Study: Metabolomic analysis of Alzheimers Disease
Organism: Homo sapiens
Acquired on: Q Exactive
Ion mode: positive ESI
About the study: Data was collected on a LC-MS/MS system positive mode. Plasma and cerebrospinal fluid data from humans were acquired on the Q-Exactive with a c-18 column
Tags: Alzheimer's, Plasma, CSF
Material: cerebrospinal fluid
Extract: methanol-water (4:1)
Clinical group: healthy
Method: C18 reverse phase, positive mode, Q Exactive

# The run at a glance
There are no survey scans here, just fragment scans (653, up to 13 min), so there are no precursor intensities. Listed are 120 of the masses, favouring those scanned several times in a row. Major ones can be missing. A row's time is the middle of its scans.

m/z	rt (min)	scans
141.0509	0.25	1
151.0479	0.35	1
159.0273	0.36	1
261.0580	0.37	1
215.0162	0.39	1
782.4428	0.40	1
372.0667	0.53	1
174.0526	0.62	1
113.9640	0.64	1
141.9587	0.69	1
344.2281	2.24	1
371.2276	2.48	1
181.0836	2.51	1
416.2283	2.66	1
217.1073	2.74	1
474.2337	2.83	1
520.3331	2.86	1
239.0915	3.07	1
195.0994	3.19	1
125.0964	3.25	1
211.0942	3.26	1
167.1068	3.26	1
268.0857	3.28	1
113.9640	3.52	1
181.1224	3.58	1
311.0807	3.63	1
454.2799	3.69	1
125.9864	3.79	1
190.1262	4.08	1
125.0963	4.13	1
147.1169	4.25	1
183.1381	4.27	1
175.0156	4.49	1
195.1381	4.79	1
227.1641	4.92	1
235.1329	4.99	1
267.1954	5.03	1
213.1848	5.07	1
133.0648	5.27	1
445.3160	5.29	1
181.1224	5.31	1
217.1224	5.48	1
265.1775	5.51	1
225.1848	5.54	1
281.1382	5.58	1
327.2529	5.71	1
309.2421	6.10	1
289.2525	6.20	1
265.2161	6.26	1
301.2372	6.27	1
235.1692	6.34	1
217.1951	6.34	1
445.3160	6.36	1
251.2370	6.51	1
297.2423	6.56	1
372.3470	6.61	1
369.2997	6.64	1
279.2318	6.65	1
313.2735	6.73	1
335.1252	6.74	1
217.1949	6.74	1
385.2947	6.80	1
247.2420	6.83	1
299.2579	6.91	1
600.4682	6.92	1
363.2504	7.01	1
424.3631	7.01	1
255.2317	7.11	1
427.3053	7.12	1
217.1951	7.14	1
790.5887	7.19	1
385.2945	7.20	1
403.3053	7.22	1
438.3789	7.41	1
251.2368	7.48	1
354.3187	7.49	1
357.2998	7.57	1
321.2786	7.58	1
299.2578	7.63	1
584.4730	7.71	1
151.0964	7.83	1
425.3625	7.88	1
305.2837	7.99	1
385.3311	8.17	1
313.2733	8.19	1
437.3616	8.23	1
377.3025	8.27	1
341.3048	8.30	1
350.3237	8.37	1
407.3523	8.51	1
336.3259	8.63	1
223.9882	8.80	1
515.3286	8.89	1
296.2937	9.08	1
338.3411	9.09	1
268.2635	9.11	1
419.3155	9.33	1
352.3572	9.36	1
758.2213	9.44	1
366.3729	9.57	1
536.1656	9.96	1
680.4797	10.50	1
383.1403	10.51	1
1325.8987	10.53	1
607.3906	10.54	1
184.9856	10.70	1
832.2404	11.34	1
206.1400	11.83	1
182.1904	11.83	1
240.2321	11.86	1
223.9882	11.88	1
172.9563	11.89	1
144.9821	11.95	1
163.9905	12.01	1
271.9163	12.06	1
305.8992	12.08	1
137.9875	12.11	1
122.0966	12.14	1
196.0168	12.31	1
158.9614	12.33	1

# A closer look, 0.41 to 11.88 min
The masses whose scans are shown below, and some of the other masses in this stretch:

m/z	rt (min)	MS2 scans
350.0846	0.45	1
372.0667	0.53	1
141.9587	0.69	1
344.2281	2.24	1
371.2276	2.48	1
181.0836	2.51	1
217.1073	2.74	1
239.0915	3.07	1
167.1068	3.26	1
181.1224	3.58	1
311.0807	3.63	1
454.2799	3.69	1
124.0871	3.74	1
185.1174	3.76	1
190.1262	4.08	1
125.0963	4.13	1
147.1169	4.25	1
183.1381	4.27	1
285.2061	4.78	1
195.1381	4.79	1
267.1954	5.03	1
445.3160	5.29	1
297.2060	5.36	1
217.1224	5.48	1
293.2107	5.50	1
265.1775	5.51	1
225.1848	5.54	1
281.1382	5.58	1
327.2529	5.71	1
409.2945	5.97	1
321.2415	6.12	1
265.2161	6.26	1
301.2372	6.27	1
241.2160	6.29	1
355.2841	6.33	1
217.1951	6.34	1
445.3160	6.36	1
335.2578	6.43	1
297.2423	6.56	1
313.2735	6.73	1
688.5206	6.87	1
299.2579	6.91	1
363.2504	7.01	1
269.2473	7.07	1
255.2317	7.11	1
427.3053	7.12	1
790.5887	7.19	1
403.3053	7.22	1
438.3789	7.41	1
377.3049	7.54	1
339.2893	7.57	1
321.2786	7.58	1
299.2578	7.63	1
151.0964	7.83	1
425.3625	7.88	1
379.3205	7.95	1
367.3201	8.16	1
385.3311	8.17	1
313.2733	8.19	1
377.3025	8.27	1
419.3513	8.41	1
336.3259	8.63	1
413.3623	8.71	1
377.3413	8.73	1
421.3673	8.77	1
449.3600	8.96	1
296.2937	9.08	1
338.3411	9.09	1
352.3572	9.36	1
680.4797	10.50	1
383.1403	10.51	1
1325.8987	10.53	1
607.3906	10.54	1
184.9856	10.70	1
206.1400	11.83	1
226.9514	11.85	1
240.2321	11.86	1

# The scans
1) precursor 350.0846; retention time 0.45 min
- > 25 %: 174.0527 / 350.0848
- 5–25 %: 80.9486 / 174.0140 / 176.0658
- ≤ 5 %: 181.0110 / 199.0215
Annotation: [M+Na]+ of C14H17NO8; probably Acetaminophen glucuronide, CC(=O)Nc1ccc(OC2OC(C(=O)O)C(O)C(O)C2O)cc1 or a near isomer. (p = 0.73). Likely class: Organooxygen compounds.
Annotated peaks:
  350.0848 = C14H17NNaO8+ precursor
  174.0527 = C8H9NNaO2+

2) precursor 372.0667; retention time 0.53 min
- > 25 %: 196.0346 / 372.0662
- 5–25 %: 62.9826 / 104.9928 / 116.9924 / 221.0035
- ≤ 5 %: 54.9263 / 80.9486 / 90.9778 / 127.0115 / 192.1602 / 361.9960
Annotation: Appears at about the same time as scan 1, and together they fit one molecule, C14H17NO8, as [M+Na]+ there and [M+2Na-H]+ here. Going by this scan only: Neutral losses: C6H8O6 to 196.0346. Ranked ion formulas (unconfirmed): C15H19NO6PS+ 0.85. Top candidate: [M+H]+ of C15H18NO6PS. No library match.

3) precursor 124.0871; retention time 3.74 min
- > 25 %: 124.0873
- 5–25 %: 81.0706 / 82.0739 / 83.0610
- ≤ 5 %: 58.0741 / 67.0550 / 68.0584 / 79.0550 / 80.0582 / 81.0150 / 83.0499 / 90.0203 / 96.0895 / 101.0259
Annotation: C6H10N3+; most likely C6H9N3 as [M+H]+. No structure assigned.

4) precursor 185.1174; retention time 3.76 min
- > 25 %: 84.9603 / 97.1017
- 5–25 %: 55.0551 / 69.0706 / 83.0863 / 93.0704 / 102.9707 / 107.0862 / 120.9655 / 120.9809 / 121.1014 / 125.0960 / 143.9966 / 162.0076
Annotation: Best ion formula, uncertain: C10H17O3+. Much of the strong signal is not assigned to this ion.

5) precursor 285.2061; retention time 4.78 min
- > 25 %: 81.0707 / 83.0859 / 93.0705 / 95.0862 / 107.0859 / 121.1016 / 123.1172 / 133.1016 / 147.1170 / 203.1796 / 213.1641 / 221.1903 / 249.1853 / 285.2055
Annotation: The ion is C16H29O4+. (p = 1.00).
Annotated peaks:
  285.2055 = C16H29O4+ precursor
  249.1853 = C16H25O2+ (loss of 2 H2O)
  221.1903 = C15H25O+ (loss of CH2O2 + H2O)
  213.1641 = C16H21+
  203.1796 = C15H23+
  147.1170 = C11H15+
  133.1016 = C10H13+
  123.1172 = C9H15+
  107.0859 = C8H11+
  95.0862 = C7H11+
  93.0705 = C7H9+
  83.0859 = C6H11+
  81.0707 = C6H9+

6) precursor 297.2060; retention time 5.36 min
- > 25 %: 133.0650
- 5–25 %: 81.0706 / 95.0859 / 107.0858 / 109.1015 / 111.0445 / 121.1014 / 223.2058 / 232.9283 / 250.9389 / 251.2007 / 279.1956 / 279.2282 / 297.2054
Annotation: Level 4: C17H28O4 | [M+H]+.
Annotated peaks:
  297.2054 = C17H29O4+ precursor
  279.1956 = C17H27O3+ (loss of H2O)
  251.2007 = C16H27O2+ (loss of CH2O2)
  223.2058 = C15H27O+ (loss of C2H2O3)
  133.0650 = C9H9O+
  111.0445 = C6H7O2+
  109.1015 = C8H13+
  107.0858 = C8H11+
  95.0859 = C7H11+
  81.0706 = C6H9+

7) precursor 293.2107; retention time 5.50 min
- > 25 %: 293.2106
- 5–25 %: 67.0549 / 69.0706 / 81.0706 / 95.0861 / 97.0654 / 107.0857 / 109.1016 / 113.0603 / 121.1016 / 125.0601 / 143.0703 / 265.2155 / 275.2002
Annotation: The ion is C18H29O3+. (p = 1.00).
Annotated peaks:
  293.2106 = C18H29O3+ precursor
  143.0703 = C7H11O3+
  125.0601 = C7H9O2+
  113.0603 = C6H9O2+
  109.1016 = C8H13+
  107.0857 = C8H11+
  97.0654 = C6H9O+
  95.0861 = C7H11+
  81.0706 = C6H9+
  69.0706 = C5H9+
  67.0549 = C5H7+

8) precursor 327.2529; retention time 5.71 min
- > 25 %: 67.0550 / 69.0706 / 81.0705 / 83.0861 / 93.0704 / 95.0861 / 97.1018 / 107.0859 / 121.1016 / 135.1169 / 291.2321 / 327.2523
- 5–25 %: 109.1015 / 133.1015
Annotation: Tentative: Neodihydroprotolichesterinic acid (C19H34O4, [M+H]+), CC1C(=O)OC(CCCCCCCCCC(C)(C)C)C1C(=O)O, or a close isomer. Alternative with the same formula: Nephromopsic acid (CCCCCCCCCCCCCC1OC(=O)C(C)C1C(=O)O).
Annotated peaks:
  327.2523 = C19H35O4+ precursor
  291.2321 = C19H31O2+ (loss of 2 H2O)
  135.1169 = C10H15+
  133.1015 = C10H13+
  109.1015 = C8H13+
  107.0859 = C8H11+
  97.1018 = C7H13+
  95.0861 = C7H11+
  93.0704 = C7H9+
  83.0861 = C6H11+
  81.0705 = C6H9+
  69.0706 = C5H9+
  67.0550 = C5H7+

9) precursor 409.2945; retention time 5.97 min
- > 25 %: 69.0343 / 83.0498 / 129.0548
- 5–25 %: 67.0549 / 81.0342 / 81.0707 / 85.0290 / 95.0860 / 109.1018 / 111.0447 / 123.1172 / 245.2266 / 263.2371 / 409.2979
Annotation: Best ion formula, uncertain: C24H41O5+. This ion alone may not settle the call. (p = 0.88).
Annotated peaks:
  409.2979 = C24H41O5+ precursor
  263.2371 = C18H31O+
  245.2266 = C18H29+
  129.0548 = C6H9O3+
  123.1172 = C9H15+
  111.0447 = C6H7O2+
  109.1018 = C8H13+
  95.0860 = C7H11+
  85.0290 = C4H5O2+
  83.0498 = C5H7O+
  81.0707 = C6H9+
  81.0342 = C5H5O+
  69.0343 = C4H5O+
  67.0549 = C5H7+

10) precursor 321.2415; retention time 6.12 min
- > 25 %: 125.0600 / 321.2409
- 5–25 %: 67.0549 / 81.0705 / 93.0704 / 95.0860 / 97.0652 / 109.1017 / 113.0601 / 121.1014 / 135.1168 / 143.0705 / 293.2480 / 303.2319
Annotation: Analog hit: FA 18:2 | [M+H-H2O]+ | delta +58.0055 | +C2H2O2. That gives C20H33O3+. The link is tentative.
Annotated peaks:
  321.2409 = C20H33O3+ precursor
  143.0705 = C7H11O3+
  135.1168 = C10H15+
  125.0600 = C7H9O2+
  113.0601 = C6H9O2+
  109.1017 = C8H13+
  97.0652 = C6H9O+
  95.0860 = C7H11+
  93.0704 = C7H9+
  81.0705 = C6H9+
  67.0549 = C5H7+

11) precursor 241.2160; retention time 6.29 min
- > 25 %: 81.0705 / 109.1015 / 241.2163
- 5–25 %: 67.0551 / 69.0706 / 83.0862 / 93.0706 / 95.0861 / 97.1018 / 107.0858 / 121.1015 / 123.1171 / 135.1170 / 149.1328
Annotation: The ion is C15H29O2+. (p = 0.99).
Annotated peaks:
  241.2163 = C15H29O2+ precursor
  123.1171 = C9H15+
  109.1015 = C8H13+
  107.0858 = C8H11+
  97.1018 = C7H13+
  95.0861 = C7H11+
  93.0706 = C7H9+
  83.0862 = C6H11+
  81.0705 = C6H9+
  69.0706 = C5H9+
  67.0551 = C5H7+

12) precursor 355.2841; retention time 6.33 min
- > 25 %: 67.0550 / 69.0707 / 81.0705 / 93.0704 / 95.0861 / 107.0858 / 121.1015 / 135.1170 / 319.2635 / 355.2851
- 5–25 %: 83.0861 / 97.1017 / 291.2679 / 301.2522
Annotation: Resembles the [M+H]+ spectrum of Nephromopsic acid (CCCCCCCCCCCCCC1OC(=O)C(C)C1C(=O)O, m/z 327.2530); the precursor differs by +C2H4. So [M+H]+ of C21H38O4. The link is tentative.
Annotated peaks:
  355.2851 = C21H39O4+ precursor
  319.2635 = C21H35O2+ (loss of 2 H2O)
  135.1170 = C10H15+
  107.0858 = C8H11+
  97.1017 = C7H13+
  95.0861 = C7H11+
  93.0704 = C7H9+
  83.0861 = C6H11+
  81.0705 = C6H9+
  69.0707 = C5H9+
  67.0550 = C5H7+

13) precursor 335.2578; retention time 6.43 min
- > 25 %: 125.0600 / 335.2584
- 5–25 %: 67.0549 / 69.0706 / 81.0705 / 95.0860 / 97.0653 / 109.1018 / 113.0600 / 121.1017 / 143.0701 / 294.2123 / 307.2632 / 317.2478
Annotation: The ion is C21H35O3+. (p = 0.97).
Annotated peaks:
  335.2584 = C21H35O3+ precursor
  317.2478 = C21H33O2+ (loss of H2O)
  143.0701 = C7H11O3+
  125.0600 = C7H9O2+
  113.0600 = C6H9O2+
  109.1018 = C8H13+
  97.0653 = C6H9O+
  95.0860 = C7H11+
  81.0705 = C6H9+
  69.0706 = C5H9+
  67.0549 = C5H7+

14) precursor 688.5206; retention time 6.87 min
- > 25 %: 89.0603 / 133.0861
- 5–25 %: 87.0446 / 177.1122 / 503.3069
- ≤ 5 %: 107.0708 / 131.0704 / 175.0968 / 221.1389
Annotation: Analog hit: Polidocanol | CCCCCCCCCCCCOCCOCCOCCOCCOCCOCCOCCOCCOCCO | [M+NH4]+ | delta +88.0524 | +C4H8O2. That gives C34H70O12 ([M+NH4]+). The formula is firmer than the structure.
Annotated peaks:
  503.3069 = C22H47O12+
  221.1389 = C10H21O5+
  177.1122 = C8H17O4+
  175.0968 = C8H15O4+
  133.0861 = C6H13O3+
  131.0704 = C6H11O3+
  107.0708 = C4H11O3+
  89.0603 = C4H9O2+
  87.0446 = C4H7O2+

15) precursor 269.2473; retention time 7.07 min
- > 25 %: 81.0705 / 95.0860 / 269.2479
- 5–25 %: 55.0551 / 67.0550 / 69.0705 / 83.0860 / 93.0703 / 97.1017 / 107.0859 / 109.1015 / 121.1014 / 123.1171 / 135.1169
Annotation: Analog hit: 9,10-Dihydroxystearic acid | CCCCCCCCC(O)C(O)CCCCCCCC(=O)O | [M+H-2H2O]+ | delta -12.0000 | -C. That gives C17H33O2+. The scaffold is a hypothesis.
Annotated peaks:
  269.2479 = C17H33O2+ precursor
  135.1169 = C10H15+
  123.1171 = C9H15+
  109.1015 = C8H13+
  107.0859 = C8H11+
  97.1017 = C7H13+
  95.0860 = C7H11+
  93.0703 = C7H9+
  83.0860 = C6H11+
  81.0705 = C6H9+
  69.0705 = C5H9+
  67.0550 = C5H7+
  55.0551 = C4H7+

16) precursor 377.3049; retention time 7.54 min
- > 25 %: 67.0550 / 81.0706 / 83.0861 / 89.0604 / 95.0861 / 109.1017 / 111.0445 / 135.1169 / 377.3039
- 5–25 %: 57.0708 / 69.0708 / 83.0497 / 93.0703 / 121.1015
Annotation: Small ions: 135.1169 C10H15+, 111.0445 C6H7O2+, 109.1017 C8H13+, 95.0861 C7H11+, 93.0703 C7H9+, 89.0604 C4H9O2+, 83.0861 C6H11+, 83.0497 C5H7O+, 81.0706 C6H9+, 67.0550 C5H7+. Commonly read as 89.0604 (polyethylene glycol unit), though other structures fit. No confident formula. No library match.

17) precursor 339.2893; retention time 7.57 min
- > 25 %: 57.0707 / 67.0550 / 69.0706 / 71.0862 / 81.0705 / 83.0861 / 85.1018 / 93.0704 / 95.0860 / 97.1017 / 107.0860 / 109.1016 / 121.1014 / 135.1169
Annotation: C21H40O4, seen as [M+H-H2O]+: MG 18:1. The isomer FA 21:1;O2 fits about as well. Class: monoacylglycerol.
Annotated peaks:
  135.1169 = C10H15+
  109.1016 = C8H13+
  107.0860 = C8H11+
  97.1017 = C7H13+
  95.0860 = C7H11+
  93.0704 = C7H9+
  85.1018 = C6H13+
  83.0861 = C6H11+
  81.0705 = C6H9+
  71.0862 = C5H11+
  69.0706 = C5H9+
  67.0550 = C5H7+
  57.0707 = C4H9+

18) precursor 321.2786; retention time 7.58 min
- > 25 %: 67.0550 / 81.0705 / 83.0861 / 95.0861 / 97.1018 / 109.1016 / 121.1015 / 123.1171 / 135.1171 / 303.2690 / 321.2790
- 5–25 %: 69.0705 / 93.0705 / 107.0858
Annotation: Appears at about the same time as scan 17, and the two masses fit one molecule, C21H40O4, as [M+H-H2O]+ there and [M+H-2H2O]+ here. That would make the ion C21H37O2+.
Annotated peaks:
  321.2790 = C21H37O2+ precursor
  303.2690 = C21H35O+ (loss of H2O)
  135.1171 = C10H15+
  123.1171 = C9H15+
  109.1016 = C8H13+
  107.0858 = C8H11+
  97.1018 = C7H13+
  95.0861 = C7H11+
  93.0705 = C7H9+
  83.0861 = C6H11+
  81.0705 = C6H9+
  69.0705 = C5H9+
  67.0550 = C5H7+

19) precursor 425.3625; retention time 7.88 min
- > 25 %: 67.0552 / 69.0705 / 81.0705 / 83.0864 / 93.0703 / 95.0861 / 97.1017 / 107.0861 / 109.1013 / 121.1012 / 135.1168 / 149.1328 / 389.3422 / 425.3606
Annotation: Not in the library, but it fragments like MG 24:1 offset by -16.0313 = -CH4. Likely C26H48O4, observed as [M+H]+. The link is tentative.
Annotated peaks:
  425.3606 = C26H49O4+ precursor
  149.1328 = C11H17+
  135.1168 = C10H15+
  109.1013 = C8H13+
  107.0861 = C8H11+
  97.1017 = C7H13+
  95.0861 = C7H11+
  93.0703 = C7H9+
  83.0864 = C6H11+
  81.0705 = C6H9+
  69.0705 = C5H9+
  67.0552 = C5H7+

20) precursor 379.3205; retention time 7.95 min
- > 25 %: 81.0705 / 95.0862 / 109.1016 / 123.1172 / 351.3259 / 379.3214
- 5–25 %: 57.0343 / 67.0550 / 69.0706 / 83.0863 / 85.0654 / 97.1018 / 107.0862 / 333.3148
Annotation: The ion is C24H43O3+. (p = 0.93).
Annotated peaks:
  379.3214 = C24H43O3+ precursor
  123.1172 = C9H15+
  109.1016 = C8H13+
  107.0862 = C8H11+
  97.1018 = C7H13+
  95.0862 = C7H11+
  85.0654 = C5H9O+
  83.0863 = C6H11+
  81.0705 = C6H9+
  69.0706 = C5H9+
  67.0550 = C5H7+
  57.0343 = C3H5O+

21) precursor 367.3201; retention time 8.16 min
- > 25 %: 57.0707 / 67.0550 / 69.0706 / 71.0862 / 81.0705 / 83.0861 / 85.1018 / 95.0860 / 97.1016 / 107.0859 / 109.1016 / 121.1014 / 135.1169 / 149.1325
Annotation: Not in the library, but it fragments like FA 22:1 offset by +27.9949 = +CO. Likely C23H42O3, observed as [M+H]+.
Annotated peaks:
  149.1325 = C11H17+
  135.1169 = C10H15+
  109.1016 = C8H13+
  107.0859 = C8H11+
  97.1016 = C7H13+
  95.0860 = C7H11+
  85.1018 = C6H13+
  83.0861 = C6H11+
  81.0705 = C6H9+
  71.0862 = C5H11+
  69.0706 = C5H9+
  67.0550 = C5H7+
  57.0707 = C4H9+

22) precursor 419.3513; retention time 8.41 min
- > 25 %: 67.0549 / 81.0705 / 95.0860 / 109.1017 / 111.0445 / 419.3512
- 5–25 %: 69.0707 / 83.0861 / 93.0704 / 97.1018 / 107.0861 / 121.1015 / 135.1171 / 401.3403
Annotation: Level 3: related to the [M+H]+ ion of Cholestan-3-One, CC(C)CCCC(C)C1CCC2C3CCC4CC(=O)CCC4(C)C3CCC12C, with +O2 (+31.9898 Da). So [M+H]+ of C27H46O3. The link is tentative.
Annotated peaks:
  419.3512 = C27H47O3+ precursor
  135.1171 = C10H15+
  111.0445 = C6H7O2+
  109.1017 = C8H13+
  107.0861 = C8H11+
  97.1018 = C7H13+
  95.0860 = C7H11+
  93.0704 = C7H9+
  83.0861 = C6H11+
  81.0705 = C6H9+
  69.0707 = C5H9+
  67.0549 = C5H7+

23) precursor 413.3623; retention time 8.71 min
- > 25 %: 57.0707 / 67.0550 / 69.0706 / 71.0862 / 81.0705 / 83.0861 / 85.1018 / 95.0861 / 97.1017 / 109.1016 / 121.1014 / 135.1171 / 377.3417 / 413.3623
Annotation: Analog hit: MG 18:1 | [M+H]+ | delta +56.0626 | +C4H8. Ion C25H49O4+, neutral C25H48O4. Probably C4H8 more (longer chain); the site is not known. The scaffold is a hypothesis.
Annotated peaks:
  413.3623 = C25H49O4+ precursor
  135.1171 = C10H15+
  109.1016 = C8H13+
  97.1017 = C7H13+
  95.0861 = C7H11+
  85.1018 = C6H13+
  83.0861 = C6H11+
  81.0705 = C6H9+
  71.0862 = C5H11+
  69.0706 = C5H9+
  67.0550 = C5H7+
  57.0707 = C4H9+

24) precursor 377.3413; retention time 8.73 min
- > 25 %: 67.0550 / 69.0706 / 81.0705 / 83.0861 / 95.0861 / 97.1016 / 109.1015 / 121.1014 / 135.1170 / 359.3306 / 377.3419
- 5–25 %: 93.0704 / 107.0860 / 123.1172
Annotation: Appears at about the same time as scan 23, and together they fit one molecule, C25H48O4, as [M+H]+ there and [M+H-2H2O]+ here. That would make the ion C25H45O2+.
Annotated peaks:
  377.3419 = C25H45O2+ precursor
  135.1170 = C10H15+
  123.1172 = C9H15+
  109.1015 = C8H13+
  107.0860 = C8H11+
  97.1016 = C7H13+
  95.0861 = C7H11+
  93.0704 = C7H9+
  83.0861 = C6H11+
  81.0705 = C6H9+
  69.0706 = C5H9+
  67.0550 = C5H7+

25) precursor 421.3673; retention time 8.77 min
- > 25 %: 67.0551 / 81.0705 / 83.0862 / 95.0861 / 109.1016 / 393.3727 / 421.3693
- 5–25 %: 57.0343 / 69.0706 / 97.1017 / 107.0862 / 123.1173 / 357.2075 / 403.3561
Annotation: The ion is C27H49O3+. (p = 0.99).
Annotated peaks:
  421.3693 = C27H49O3+ precursor
  123.1173 = C9H15+
  109.1016 = C8H13+
  107.0862 = C8H11+
  97.1017 = C7H13+
  95.0861 = C7H11+
  83.0862 = C6H11+
  81.0705 = C6H9+
  69.0706 = C5H9+
  67.0551 = C5H7+
  57.0343 = C3H5O+

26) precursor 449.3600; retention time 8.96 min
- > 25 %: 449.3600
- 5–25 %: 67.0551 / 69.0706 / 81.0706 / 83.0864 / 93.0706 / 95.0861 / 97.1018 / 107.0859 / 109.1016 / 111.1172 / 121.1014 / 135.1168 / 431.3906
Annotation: C26H50NaO4+; most likely C26H50O4 as [M+Na]+. No structure assigned. (p = 0.95).
Annotated peaks:
  449.3600 = C26H50NaO4+ precursor
  135.1168 = C10H15+
  111.1172 = C8H15+
  109.1016 = C8H13+
  107.0859 = C8H11+
  97.1018 = C7H13+
  95.0861 = C7H11+
  93.0706 = C7H9+
  83.0864 = C6H11+
  81.0706 = C6H9+
  69.0706 = C5H9+
  67.0551 = C5H7+

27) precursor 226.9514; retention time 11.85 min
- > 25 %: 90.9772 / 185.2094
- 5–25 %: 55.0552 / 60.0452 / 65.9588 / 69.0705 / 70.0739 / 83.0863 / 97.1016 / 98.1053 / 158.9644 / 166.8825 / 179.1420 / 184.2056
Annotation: Reads as salt cluster ion. (p = 0.95)

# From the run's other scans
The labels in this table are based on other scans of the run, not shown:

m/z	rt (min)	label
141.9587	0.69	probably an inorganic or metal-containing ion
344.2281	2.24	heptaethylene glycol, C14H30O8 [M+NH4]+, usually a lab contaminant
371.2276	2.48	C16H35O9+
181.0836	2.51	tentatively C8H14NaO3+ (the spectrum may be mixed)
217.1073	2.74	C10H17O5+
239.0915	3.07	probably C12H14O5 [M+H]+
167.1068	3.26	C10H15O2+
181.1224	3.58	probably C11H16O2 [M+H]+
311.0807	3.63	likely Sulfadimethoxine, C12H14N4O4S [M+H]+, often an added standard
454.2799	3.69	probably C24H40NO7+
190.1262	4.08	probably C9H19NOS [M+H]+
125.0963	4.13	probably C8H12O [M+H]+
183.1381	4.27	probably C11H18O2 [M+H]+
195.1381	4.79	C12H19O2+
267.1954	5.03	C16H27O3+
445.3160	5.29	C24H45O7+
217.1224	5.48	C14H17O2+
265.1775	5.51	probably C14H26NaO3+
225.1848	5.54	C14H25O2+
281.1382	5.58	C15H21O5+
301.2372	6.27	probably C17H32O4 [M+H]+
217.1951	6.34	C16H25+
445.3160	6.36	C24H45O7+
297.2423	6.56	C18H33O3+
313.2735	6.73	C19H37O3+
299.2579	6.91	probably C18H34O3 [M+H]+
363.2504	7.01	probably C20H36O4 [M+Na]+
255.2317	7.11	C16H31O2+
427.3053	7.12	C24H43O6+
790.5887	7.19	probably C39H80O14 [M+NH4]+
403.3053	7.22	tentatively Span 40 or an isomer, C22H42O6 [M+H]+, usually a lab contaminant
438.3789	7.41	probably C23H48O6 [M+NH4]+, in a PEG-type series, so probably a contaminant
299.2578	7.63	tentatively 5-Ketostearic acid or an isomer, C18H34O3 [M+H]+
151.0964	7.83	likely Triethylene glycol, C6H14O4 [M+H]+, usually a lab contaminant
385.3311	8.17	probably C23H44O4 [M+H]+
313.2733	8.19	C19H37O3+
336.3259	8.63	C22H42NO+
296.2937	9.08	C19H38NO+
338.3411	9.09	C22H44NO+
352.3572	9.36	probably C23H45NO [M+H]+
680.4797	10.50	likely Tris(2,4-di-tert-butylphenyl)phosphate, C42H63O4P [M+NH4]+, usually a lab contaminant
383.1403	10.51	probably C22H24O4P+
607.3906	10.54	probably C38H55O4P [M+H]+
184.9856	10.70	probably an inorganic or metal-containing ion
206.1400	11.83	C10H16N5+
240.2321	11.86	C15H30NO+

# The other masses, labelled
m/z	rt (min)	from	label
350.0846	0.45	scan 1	likely Acetaminophen glucuronide or an isomer, C14H17NO8 [M+Na]+
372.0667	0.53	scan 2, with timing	probably [M+2Na-H]+ of the molecule that gives 350.0846 (likely Acetaminophen glucuronide or an isomer)
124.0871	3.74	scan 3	probably C6H9N3 [M+H]+
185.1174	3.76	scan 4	tentatively C10H17O3+ (the spectrum may be mixed)
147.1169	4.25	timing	probably [M+H-2H2O]+ of the molecule that gives 183.1381 (C11H18O2)
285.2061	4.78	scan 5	C16H29O4+
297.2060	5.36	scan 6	probably C17H28O4 [M+H]+
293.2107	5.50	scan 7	C18H29O3+
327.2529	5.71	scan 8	tentatively Neodihydroprotolichesterinic acid or an isomer, C19H34O4 [M+H]+
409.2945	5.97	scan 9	tentatively C24H41O5+
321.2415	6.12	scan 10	C20H33O3+
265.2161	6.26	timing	probably [M+H-2H2O]+ of the molecule that gives 301.2372 (C17H32O4)
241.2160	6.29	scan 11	C15H29O2+
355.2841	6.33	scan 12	probably C21H38O4 [M+H]+
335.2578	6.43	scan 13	C21H35O3+
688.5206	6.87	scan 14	probably C34H70O12 [M+NH4]+, in a PEG-type series, so probably a contaminant
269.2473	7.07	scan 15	C17H33O2+
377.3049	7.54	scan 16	unlabelled
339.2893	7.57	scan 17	putatively MG 18:1 or an isomer, C21H40O4 [M+H-H2O]+
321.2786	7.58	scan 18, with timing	probably [M+H-2H2O]+ of the molecule that gives 339.2893 (putatively MG 18:1 or an isomer)
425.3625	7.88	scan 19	probably C26H48O4 [M+H]+
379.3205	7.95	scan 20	C24H43O3+
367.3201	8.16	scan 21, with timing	probably [M+H-H2O]+ of the molecule that gives 385.3311 (C23H44O4)
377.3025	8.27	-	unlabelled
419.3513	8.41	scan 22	probably C27H46O3 [M+H]+
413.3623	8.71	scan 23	probably C25H48O4 [M+H]+
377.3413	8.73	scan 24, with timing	probably [M+H-2H2O]+ of the molecule that gives 413.3623 (C25H48O4)
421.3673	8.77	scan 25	C27H49O3+
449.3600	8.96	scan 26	probably C26H50O4 [M+Na]+
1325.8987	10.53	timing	probably [2M+H]+ of the molecule that gives 680.4797 (likely Tris(2,4-di-tert-butylphenyl)phosphate), usually a lab contaminant
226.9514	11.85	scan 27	probably a salt cluster ion

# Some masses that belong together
- At 0.45 min, 2 masses probably come from one molecule, likely Acetaminophen glucuronide or an isomer (C14H17NO8): 350.0846 [M+Na]+ and 372.0667 [M+2Na-H]+.
- At 4.27 min, 2 masses probably come from one molecule, C11H18O2: 183.1381 [M+H]+ and 147.1169 [M+H-2H2O]+.
- At 6.27 min, 2 masses probably come from one molecule, C17H32O4: 301.2372 [M+H]+ and 265.2161 [M+H-2H2O]+.
- At 7.57 min, 2 masses probably come from one molecule, putatively MG 18:1 or an isomer (C21H40O4): 339.2893 [M+H-H2O]+ and 321.2786 [M+H-2H2O]+.
- At 8.17 min, 2 masses probably come from one molecule, C23H44O4: 385.3311 [M+H]+ and 367.3201 [M+H-H2O]+.
- At 8.71 min, 2 masses probably come from one molecule, C25H48O4: 413.3623 [M+H]+ and 377.3413 [M+H-2H2O]+.
- At 10.50 min, 2 masses probably come from one molecule, likely Tris(2,4-di-tert-butylphenyl)phosphate (C42H63O4P), usually a lab contaminant: 680.4797 [M+NH4]+ and 1325.8987 [2M+H]+.